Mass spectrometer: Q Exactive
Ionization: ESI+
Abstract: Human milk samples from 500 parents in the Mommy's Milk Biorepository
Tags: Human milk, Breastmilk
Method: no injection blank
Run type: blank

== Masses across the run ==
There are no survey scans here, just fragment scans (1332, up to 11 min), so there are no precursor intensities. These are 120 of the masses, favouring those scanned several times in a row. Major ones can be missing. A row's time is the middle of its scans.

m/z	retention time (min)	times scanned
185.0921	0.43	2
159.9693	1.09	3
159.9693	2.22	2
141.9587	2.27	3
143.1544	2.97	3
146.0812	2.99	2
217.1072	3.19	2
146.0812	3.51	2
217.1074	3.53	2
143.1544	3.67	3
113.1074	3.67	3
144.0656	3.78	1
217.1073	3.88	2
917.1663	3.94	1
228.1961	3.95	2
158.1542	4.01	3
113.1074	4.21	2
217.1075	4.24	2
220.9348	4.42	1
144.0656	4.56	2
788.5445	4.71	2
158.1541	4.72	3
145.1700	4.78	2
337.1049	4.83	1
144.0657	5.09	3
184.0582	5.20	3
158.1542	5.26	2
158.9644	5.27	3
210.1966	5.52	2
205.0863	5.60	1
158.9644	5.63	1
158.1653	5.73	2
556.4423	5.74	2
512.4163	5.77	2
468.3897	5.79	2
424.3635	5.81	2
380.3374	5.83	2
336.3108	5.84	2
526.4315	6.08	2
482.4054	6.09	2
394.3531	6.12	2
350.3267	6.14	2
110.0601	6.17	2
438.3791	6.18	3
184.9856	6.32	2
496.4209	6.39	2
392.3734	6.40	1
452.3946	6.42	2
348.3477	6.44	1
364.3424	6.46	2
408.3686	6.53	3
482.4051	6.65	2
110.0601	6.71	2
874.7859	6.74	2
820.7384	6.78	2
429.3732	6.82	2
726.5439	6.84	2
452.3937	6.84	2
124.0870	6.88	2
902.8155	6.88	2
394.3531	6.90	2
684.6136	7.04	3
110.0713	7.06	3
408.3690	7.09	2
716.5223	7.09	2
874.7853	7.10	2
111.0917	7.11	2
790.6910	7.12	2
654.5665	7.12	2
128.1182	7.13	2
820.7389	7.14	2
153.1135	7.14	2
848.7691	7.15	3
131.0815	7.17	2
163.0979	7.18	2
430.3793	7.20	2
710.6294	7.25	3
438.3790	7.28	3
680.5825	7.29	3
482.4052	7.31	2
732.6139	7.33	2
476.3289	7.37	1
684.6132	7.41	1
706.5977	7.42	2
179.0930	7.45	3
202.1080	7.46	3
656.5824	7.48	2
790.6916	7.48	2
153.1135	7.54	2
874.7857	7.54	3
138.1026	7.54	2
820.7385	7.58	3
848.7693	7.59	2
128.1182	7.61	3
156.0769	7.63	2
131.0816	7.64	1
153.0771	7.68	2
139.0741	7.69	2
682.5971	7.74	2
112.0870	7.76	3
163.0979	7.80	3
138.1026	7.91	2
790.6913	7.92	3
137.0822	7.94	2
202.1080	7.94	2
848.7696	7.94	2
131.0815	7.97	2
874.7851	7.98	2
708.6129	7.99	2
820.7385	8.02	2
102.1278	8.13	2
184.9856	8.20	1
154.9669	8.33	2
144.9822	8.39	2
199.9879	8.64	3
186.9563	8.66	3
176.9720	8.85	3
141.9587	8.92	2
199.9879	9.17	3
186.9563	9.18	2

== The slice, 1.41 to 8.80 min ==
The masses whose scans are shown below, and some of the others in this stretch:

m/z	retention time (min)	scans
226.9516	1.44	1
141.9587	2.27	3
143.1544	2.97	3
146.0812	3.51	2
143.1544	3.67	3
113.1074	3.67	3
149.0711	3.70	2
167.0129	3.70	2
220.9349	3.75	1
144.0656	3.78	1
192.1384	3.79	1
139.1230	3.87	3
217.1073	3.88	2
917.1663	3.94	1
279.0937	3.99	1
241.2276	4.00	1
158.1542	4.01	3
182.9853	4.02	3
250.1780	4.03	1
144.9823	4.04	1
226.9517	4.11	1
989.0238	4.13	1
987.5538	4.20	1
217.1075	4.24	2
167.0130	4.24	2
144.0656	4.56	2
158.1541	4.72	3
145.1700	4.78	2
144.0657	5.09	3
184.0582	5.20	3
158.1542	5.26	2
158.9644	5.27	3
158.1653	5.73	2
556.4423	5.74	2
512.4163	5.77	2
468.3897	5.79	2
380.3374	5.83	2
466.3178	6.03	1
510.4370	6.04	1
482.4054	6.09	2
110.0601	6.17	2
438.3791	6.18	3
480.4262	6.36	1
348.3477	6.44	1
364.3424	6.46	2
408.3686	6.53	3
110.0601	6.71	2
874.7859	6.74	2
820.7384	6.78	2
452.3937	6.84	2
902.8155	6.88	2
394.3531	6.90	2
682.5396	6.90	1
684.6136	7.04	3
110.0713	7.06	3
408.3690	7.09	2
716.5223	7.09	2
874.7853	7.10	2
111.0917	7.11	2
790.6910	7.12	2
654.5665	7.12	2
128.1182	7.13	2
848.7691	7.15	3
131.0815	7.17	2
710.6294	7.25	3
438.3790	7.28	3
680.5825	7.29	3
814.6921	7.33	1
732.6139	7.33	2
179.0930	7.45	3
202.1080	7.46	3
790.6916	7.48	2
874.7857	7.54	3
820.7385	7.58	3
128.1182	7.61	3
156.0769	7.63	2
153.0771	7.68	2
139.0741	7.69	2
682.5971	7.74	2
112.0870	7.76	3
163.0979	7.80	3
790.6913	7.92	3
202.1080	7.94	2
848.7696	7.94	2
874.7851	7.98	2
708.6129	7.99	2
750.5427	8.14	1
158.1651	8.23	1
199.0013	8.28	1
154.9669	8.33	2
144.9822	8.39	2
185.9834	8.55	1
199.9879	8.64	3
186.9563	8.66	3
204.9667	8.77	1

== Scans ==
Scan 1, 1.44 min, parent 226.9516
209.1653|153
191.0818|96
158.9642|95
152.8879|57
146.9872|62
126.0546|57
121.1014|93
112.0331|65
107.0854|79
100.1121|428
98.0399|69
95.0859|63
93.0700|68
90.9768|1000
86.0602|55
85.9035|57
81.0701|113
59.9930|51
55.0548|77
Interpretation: Reads as salt cluster ion.

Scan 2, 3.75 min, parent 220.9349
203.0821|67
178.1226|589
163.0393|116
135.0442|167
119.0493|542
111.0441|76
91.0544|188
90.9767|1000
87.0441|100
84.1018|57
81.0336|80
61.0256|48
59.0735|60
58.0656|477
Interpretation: No annotation.

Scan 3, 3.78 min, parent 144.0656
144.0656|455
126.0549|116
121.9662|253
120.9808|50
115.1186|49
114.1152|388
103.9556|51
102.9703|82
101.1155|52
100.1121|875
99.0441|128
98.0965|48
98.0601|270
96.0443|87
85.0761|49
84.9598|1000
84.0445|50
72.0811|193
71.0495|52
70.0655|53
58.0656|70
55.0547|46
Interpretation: Ion formula C6H10NO3+; adduct and structure open. This ion alone may not settle the call. Much of the strong signal is not assigned to this ion.

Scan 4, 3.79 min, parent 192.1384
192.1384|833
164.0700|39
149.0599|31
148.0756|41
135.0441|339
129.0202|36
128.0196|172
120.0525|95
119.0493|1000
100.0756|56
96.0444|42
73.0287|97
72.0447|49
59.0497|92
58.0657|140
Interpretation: Likely DEET, CCN(CC)C(=O)c1cccc(C)c1 (C12H17NO, [M+H]+). Likely class: Benzene and substituted derivatives.
Possible structures for C12H17NO [M+H]+ (probability):
  DEET, CCN(CC)C(=O)c1cccc(C)c1 (88%)
  N,N-diethyl-4-methylbenzamide, CCN(CC)C(=O)c1ccc(C)cc1 (3%)
  other (9%)
Fragment ions:
  m/z 58.0657 C3H8N+
  m/z 59.0497 C3H7O+
  m/z 72.0447 C3H6NO+
  m/z 96.0444 C5H6NO+
  m/z 100.0756 C5H10NO+
  m/z 119.0493 C8H7O+
  m/z 148.0756 C9H10NO+
  m/z 192.1384 precursor

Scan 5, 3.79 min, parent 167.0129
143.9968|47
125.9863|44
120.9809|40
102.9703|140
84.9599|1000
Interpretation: Reads as inorganic or metal-containing ion.

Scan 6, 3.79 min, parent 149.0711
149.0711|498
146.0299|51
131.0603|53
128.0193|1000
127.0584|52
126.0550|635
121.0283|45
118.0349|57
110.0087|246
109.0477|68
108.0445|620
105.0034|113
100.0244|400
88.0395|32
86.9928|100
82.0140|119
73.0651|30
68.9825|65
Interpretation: Ion formula C8H9N2O+; adduct and structure open. A better scan would help confirm this. Much of the strong signal is not assigned to this ion.

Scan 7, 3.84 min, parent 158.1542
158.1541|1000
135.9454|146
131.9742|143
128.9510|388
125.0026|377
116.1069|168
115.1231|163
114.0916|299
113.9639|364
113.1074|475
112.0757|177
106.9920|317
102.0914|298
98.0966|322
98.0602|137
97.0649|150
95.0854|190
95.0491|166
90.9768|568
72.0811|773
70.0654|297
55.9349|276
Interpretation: Likely formula C9H19NO ([M+H]+, ion C9H20NO+). Much of the strong signal is not assigned to this ion.

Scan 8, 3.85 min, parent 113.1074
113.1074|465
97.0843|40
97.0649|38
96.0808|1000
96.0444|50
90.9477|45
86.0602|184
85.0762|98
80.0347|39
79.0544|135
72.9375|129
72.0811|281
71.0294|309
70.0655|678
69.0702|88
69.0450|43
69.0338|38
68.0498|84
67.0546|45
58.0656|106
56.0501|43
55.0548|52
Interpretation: Likely formula C6H12N2 ([M+H]+, ion C6H13N2+).
Fragment ions:
  m/z 55.0548 C4H7+
  m/z 56.0501 C3H6N+
  m/z 58.0656 C3H8N+
  m/z 67.0546 C5H7+
  m/z 68.0498 C4H6N+
  m/z 69.0450 C3H5N2+
  m/z 69.0702 C5H9+
  m/z 70.0655 C4H8N+
  m/z 72.0811 C4H10N+
  m/z 85.0762 C4H9N2+
  m/z 96.0808 C6H10N+
  m/z 113.1074 precursor

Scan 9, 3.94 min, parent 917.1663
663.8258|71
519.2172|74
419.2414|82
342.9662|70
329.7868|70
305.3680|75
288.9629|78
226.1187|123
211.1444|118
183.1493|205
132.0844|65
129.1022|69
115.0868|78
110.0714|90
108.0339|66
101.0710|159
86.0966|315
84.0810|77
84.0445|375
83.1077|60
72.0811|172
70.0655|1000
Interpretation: Low-mass fragments fit 129.1022 C6H13N2O+, 115.0868 C5H11N2O+, 110.0714 C5H8N3+, 101.0710 C4H9N2O+, 86.0966 C5H12N+, 84.0810 C5H10N+, 84.0445 C4H6NO+, 72.0811 C4H10N+, 70.0655 C4H8N+.

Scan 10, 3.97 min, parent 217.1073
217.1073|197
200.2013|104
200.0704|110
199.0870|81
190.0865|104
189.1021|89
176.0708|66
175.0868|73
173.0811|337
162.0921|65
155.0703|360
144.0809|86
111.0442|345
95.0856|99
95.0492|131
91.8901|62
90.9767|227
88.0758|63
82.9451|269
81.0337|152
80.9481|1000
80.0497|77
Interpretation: Tentative composition C10H17O5+. The call may need more than this one scan. Much of the strong signal is not assigned to this ion.

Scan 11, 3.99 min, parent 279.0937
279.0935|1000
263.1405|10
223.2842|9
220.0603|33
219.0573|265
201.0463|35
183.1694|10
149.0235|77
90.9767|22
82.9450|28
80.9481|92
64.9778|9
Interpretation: Tentative composition C18H16OP+. A better scan would help confirm this.

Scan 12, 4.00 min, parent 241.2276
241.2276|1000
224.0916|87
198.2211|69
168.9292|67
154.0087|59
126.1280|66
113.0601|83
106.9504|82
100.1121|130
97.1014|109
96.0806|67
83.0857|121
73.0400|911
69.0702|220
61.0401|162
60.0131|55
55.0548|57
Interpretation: Likely formula C14H28N2O ([M+H]+, ion C14H29N2O+).
Possible structures for C14H28N2O [M+H]+ (probability):
  4-undecylimidazolidin-2-one, CCCCCCCCCCCC1CNC(=O)N1 (8%)
  5,5-dipentyl-1,3-diazinan-2-one, CCCCCC1(CCCCC)CNC(=O)NC1 (7%)
  4,5,6-tri(propan-2-yl)-1,3-diazepan-2-one, CC(C)C1CNC(=O)NC(C(C)C)C1C(C)C (4%)
  CCCCCC1(CCCCC)CCNC(=O)N1 (in silico) (3%)
  other (78%)
Fragment ions:
  m/z 55.0548 C4H7+
  m/z 69.0702 C5H9+
  m/z 73.0400 C2H5N2O+
  m/z 83.0857 C6H11+
  m/z 96.0806 C6H10N+
  m/z 97.1014 C7H13+
  m/z 100.1121 C6H14N+
  m/z 126.1280 C8H16N+
  m/z 198.2211 C13H28N+
  m/z 241.2276 precursor

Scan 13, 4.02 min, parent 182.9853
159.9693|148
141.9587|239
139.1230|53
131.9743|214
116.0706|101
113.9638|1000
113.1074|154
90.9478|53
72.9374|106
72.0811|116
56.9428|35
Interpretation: Reads as inorganic or metal-containing ion.

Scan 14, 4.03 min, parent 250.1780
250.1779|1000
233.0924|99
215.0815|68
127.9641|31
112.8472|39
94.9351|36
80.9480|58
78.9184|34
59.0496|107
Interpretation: Ion formula C13H25NNaO2+; adduct and structure open. This ion alone may not settle the call.

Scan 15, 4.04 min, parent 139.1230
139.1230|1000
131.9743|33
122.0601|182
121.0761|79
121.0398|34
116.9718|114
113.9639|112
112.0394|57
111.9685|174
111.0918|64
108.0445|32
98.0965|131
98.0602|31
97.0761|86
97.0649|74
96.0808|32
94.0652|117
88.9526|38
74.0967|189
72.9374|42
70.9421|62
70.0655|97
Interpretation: Tentative composition C8H15N2+.

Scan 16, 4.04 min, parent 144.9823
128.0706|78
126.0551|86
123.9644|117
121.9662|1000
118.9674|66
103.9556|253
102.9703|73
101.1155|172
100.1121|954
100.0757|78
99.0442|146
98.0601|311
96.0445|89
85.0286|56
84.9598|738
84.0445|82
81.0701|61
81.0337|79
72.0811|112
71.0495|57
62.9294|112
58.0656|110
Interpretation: Reads as inorganic or metal-containing ion. A better scan would help confirm this.

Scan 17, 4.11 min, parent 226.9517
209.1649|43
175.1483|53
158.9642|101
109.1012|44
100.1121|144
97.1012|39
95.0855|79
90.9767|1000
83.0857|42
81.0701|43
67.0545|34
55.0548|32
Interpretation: Reads as salt cluster ion.

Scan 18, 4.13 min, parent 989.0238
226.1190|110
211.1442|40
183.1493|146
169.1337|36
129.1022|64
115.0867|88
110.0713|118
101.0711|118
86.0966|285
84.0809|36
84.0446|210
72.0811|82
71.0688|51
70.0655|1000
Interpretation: Low-mass fragments fit 129.1022 C6H13N2O+, 115.0867 C5H11N2O+, 110.0713 C5H8N3+, 101.0711 C4H9N2O+, 86.0966 C5H12N+, 84.0446 C4H6NO+, 72.0811 C4H10N+, 70.0655 C4H8N+.

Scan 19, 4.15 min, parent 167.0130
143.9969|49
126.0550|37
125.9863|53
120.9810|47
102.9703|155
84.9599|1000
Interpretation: Reads as inorganic or metal-containing ion.

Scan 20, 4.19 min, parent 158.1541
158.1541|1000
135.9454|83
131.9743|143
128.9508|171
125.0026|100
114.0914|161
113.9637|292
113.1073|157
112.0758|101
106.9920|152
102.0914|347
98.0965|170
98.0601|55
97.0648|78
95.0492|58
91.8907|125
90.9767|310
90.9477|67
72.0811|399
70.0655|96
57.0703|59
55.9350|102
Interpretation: Likely formula C9H19NO ([M+H]+, ion C9H20NO+).

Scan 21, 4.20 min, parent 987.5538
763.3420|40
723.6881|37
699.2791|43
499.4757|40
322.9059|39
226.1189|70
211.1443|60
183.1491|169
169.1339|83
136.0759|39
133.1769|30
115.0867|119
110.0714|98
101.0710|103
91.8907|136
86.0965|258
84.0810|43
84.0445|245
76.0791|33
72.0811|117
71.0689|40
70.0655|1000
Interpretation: Low-mass fragments fit 169.1339 C9H17N2O+, 115.0867 C5H11N2O+, 110.0714 C5H8N3+, 101.0710 C4H9N2O+, 86.0965 C5H12N+, 84.0445 C4H6NO+, 72.0811 C4H10N+, 70.0655 C4H8N+.

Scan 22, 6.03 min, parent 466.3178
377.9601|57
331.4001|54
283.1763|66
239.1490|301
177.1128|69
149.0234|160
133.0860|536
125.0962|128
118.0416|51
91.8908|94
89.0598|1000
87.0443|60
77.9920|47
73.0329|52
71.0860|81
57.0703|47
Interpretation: Likely formula C26H40O6 ([M+NH4]+, ion C26H44NO6+).
Fragment ions:
  m/z 57.0703 C4H9+
  m/z 71.0860 C5H11+
  m/z 87.0443 C4H7O2+
  m/z 125.0962 C8H13O+
  m/z 149.0234 C8H5O3+
  m/z 239.1490 C10H23O6+

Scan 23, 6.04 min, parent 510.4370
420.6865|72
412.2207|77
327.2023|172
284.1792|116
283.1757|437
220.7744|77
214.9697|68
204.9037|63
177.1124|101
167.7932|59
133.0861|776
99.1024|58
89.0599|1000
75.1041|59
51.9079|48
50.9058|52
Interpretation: Tentative composition C27H60NO7+. The call may need more than this one scan.
Possible structures for C27H56O7 [M+NH4]+ (probability):
  CCCCCCCCCCCCCCCOCCOCCOCCOCCOCCOCCO (27%)
  other (73%)
Fragment ions:
  m/z 283.1757 C12H27O7+

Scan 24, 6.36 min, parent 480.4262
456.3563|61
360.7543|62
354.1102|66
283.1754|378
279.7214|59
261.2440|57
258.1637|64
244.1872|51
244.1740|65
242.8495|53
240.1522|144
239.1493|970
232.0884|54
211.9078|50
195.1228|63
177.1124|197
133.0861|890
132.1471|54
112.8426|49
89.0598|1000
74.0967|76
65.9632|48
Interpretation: [M+NH4]+ of C26H54O6; a weak lead is 2-[2-[2-[2-(2-hexadecoxyethoxy)ethoxy]ethoxy]ethoxy]ethanol, CCCCCCCCCCCCCCCCOCCOCCOCCOCCOCCO or something close to it. Likely class: Organooxygen compounds.
Fragment ions:
  m/z 195.1228 C8H19O5+
  m/z 239.1493 C10H23O6+

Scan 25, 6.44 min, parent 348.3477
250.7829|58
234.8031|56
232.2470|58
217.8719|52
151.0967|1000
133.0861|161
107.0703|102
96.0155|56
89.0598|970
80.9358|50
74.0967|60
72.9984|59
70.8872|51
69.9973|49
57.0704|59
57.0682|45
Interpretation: Tentative composition C20H46NO3+.
Fragment ions:
  m/z 57.0704 C4H9+
  m/z 107.0703 C4H11O3+

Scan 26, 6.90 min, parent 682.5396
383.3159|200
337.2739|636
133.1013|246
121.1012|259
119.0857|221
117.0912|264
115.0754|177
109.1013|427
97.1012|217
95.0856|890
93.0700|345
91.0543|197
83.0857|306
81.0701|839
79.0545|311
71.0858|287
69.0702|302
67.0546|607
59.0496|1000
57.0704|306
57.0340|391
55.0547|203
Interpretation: Likely formula C43H68O5 ([M+NH4]+, ion C43H72NO5+). Likely class: Glycerolipids.
Fragment ions:
  m/z 55.0547 C4H7+
  m/z 57.0340 C3H5O+
  m/z 57.0704 C4H9+
  m/z 59.0496 C3H7O+
  m/z 67.0546 C5H7+
  m/z 69.0702 C5H9+
  m/z 71.0858 C5H11+
  m/z 79.0545 C6H7+
  m/z 81.0701 C6H9+
  m/z 83.0857 C6H11+
  m/z 91.0543 C7H7+
  m/z 93.0700 C7H9+
  m/z 95.0856 C7H11+
  m/z 97.1012 C7H13+
  m/z 109.1013 C8H13+
  m/z 115.0754 C6H11O2+
  m/z 117.0912 C6H13O2+
  m/z 119.0857 C9H11+
  m/z 121.1012 C9H13+
  m/z 133.1013 C10H13+
  m/z 337.2739 C21H37O3+
  m/z 383.3159 C23H43O4+

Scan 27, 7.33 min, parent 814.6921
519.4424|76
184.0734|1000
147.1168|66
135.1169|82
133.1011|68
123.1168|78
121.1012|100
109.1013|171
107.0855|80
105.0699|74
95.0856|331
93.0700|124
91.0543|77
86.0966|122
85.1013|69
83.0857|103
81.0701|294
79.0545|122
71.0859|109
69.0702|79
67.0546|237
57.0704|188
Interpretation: Low-mass fragments fit 147.1168 C11H15+, 135.1169 C10H15+, 133.1011 C10H13+, 123.1168 C9H15+, 121.1012 C9H13+, 109.1013 C8H13+, 107.0855 C8H11+, 105.0699 C8H9+, 95.0856 C7H11+, 93.0700 C7H9+, 91.0543 C7H7+, 86.0966 C5H12N+, 85.1013 C6H13+, 83.0857 C6H11+, 81.0701 C6H9+, 79.0545 C6H7+, 71.0859 C5H11+, 69.0702 C5H9+, 67.0546 C5H7+, 57.0704 C4H9+.

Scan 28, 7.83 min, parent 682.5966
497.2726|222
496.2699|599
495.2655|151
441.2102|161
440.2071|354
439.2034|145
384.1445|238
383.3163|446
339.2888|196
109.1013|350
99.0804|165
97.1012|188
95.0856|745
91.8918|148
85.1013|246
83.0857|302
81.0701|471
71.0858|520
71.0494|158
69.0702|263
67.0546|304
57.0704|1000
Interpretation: Likely formula C41H76O6 ([M+NH4]+, ion C41H80NO6+). Likely class: Glycerolipids.
Fragment ions:
  m/z 57.0704 C4H9+
  m/z 67.0546 C5H7+
  m/z 69.0702 C5H9+
  m/z 71.0494 C4H7O+
  m/z 71.0858 C5H11+
  m/z 81.0701 C6H9+
  m/z 83.0857 C6H11+
  m/z 85.1013 C6H13+
  m/z 95.0856 C7H11+
  m/z 97.1012 C7H13+
  m/z 99.0804 C6H11O+
  m/z 109.1013 C8H13+
  m/z 339.2888 C21H39O3+
  m/z 383.3163 C23H43O4+

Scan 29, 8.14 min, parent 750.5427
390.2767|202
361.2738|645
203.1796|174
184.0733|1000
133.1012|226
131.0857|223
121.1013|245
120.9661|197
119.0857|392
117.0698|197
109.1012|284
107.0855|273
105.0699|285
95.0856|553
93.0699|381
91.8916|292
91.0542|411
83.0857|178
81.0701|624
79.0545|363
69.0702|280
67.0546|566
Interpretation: Ion formula C43H77NO7P+; adduct and structure open. Likely class: Glycerophospholipids. A better scan would help confirm this.
Fragment ions:
  m/z 67.0546 C5H7+
  m/z 69.0702 C5H9+
  m/z 79.0545 C6H7+
  m/z 81.0701 C6H9+
  m/z 83.0857 C6H11+
  m/z 91.0542 C7H7+
  m/z 93.0699 C7H9+
  m/z 95.0856 C7H11+
  m/z 105.0699 C8H9+
  m/z 107.0855 C8H11+
  m/z 109.1012 C8H13+
  m/z 117.0698 C9H9+
  m/z 119.0857 C9H11+
  m/z 121.1013 C9H13+
  m/z 131.0857 C10H11+
  m/z 133.1012 C10H13+
  m/z 184.0733 C5H15NO4P+
  m/z 203.1796 C15H23+
  m/z 361.2738 C23H37O3+
  m/z 390.2767 C20H41NO4P+

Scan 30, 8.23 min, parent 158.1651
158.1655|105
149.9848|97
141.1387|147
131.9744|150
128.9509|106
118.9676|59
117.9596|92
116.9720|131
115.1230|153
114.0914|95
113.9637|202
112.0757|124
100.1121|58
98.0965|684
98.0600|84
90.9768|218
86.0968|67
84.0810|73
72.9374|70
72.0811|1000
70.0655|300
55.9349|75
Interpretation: Likely formula C8H19N3 ([M+H]+, ion C8H20N3+).
Fragment ions:
  m/z 70.0655 C4H8N+
  m/z 72.0811 C4H10N+
  m/z 84.0810 C5H10N+
  m/z 86.0968 C5H12N+
  m/z 98.0965 C6H12N+
  m/z 100.1121 C6H14N+
  m/z 115.1230 C6H15N2+
  m/z 141.1387 C8H17N2+
  m/z 158.1655 precursor

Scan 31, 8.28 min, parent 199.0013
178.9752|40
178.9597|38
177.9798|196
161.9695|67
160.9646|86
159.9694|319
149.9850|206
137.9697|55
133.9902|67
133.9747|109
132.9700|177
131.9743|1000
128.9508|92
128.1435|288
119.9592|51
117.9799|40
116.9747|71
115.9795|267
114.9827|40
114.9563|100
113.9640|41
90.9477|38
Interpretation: Reads as inorganic or metal-containing ion.

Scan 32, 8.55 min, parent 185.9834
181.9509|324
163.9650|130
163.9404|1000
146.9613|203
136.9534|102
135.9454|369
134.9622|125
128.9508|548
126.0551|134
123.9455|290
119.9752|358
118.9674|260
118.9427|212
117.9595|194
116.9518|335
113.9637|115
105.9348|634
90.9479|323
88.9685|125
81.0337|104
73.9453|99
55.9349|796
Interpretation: Reads as inorganic or metal-containing ion.

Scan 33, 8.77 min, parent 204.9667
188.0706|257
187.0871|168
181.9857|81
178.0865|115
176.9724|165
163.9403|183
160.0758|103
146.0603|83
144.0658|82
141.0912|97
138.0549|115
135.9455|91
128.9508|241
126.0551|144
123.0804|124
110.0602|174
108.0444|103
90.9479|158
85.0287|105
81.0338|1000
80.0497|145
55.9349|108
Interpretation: Mass differences fit CO to 176.9724.

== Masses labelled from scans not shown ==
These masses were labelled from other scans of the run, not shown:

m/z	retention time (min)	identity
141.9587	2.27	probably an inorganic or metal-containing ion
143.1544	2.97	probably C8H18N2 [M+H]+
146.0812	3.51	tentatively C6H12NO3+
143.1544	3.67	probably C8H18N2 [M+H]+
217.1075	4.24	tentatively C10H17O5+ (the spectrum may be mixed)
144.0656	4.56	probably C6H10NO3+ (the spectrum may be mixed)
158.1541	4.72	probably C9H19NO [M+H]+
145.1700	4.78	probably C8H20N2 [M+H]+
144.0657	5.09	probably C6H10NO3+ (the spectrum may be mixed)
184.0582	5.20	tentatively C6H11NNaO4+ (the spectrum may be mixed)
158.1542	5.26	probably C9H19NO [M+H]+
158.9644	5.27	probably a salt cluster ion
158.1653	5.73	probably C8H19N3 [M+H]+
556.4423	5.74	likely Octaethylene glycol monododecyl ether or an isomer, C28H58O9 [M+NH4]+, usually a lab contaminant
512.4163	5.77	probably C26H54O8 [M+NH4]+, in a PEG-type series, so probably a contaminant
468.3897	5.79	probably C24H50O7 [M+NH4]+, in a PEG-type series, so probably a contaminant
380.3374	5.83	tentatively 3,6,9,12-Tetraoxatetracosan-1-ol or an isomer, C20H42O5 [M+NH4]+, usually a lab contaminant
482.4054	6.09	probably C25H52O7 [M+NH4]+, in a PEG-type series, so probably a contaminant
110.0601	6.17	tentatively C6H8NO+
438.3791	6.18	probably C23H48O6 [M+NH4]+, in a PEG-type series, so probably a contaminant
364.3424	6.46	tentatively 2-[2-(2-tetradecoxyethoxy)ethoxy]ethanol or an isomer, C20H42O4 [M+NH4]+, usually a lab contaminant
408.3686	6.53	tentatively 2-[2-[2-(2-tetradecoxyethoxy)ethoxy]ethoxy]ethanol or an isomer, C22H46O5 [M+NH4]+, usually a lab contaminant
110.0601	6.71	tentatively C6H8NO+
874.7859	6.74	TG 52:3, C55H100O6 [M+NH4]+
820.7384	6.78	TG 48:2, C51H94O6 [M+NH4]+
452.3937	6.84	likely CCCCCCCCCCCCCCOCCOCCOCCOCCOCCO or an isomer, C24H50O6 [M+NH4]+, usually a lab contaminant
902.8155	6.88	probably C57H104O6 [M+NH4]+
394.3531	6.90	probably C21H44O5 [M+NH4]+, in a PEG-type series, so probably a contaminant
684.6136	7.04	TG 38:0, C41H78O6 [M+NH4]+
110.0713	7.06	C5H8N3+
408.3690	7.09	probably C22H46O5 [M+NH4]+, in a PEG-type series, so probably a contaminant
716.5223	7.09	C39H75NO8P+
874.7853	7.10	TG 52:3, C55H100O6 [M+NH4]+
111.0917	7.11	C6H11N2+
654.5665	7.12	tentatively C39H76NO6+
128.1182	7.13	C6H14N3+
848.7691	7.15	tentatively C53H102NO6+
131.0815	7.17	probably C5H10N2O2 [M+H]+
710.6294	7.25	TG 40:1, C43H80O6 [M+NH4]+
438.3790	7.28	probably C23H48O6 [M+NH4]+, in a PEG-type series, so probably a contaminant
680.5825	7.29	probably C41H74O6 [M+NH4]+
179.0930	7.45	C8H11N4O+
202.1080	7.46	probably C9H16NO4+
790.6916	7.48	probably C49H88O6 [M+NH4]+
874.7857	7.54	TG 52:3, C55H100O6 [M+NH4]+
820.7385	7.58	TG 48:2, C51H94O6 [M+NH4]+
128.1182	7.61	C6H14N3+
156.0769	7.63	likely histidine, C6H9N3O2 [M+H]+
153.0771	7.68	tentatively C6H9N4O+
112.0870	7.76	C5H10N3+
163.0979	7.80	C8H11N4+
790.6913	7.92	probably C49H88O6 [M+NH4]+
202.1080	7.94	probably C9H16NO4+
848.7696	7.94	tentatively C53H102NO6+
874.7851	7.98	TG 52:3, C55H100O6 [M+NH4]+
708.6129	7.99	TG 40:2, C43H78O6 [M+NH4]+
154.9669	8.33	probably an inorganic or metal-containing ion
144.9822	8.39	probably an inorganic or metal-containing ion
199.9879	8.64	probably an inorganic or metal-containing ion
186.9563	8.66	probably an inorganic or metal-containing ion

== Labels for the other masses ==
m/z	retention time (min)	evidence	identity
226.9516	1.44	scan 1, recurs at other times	probably a salt cluster ion (perhaps background, or a peak's tail)
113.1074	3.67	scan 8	probably C6H12N2 [M+H]+
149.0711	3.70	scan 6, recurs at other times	probably C8H9N2O+ (the spectrum may be mixed) (perhaps background, or a peak's tail)
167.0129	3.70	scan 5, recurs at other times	probably an inorganic or metal-containing ion (perhaps background, or a peak's tail)
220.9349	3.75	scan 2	not assigned
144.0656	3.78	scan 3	probably C6H10NO3+ (the spectrum may be mixed)
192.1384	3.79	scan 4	likely DEET, C12H17NO [M+H]+
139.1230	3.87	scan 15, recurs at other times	tentatively C8H15N2+ (perhaps background, or a peak's tail)
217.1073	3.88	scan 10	tentatively C10H17O5+ (the spectrum may be mixed)
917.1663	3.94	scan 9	not assigned
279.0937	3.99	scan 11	tentatively C18H16OP+
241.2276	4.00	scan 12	probably C14H28N2O [M+H]+
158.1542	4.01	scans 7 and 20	probably C9H19NO [M+H]+ (the spectrum may be mixed)
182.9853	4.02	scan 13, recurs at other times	probably an inorganic or metal-containing ion (perhaps background, or a peak's tail)
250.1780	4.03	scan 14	probably C13H25NNaO2+
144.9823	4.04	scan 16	probably an inorganic or metal-containing ion
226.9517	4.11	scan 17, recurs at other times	probably a salt cluster ion (perhaps background, or a peak's tail)
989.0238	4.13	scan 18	not assigned
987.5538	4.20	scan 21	not assigned
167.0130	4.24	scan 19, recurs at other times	probably an inorganic or metal-containing ion (perhaps background, or a peak's tail)
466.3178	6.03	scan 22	probably C26H40O6 [M+NH4]+
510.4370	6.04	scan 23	tentatively C27H60NO7+, in a PEG-type series, so probably a contaminant
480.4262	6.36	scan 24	tentatively 2-[2-[2-[2-(2-hexadecoxyethoxy)ethoxy]ethoxy]ethoxy]ethanol or an isomer, C26H54O6 [M+NH4]+, usually a lab contaminant
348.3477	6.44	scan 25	tentatively C20H46NO3+
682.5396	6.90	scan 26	probably C43H68O5 [M+NH4]+
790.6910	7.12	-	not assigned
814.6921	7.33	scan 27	not assigned
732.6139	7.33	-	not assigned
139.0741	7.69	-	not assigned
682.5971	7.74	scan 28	probably C41H76O6 [M+NH4]+
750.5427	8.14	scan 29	probably C43H77NO7P+
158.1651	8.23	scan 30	probably C8H19N3 [M+H]+
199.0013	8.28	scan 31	probably an inorganic or metal-containing ion
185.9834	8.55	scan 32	probably an inorganic or metal-containing ion
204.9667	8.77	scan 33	not assigned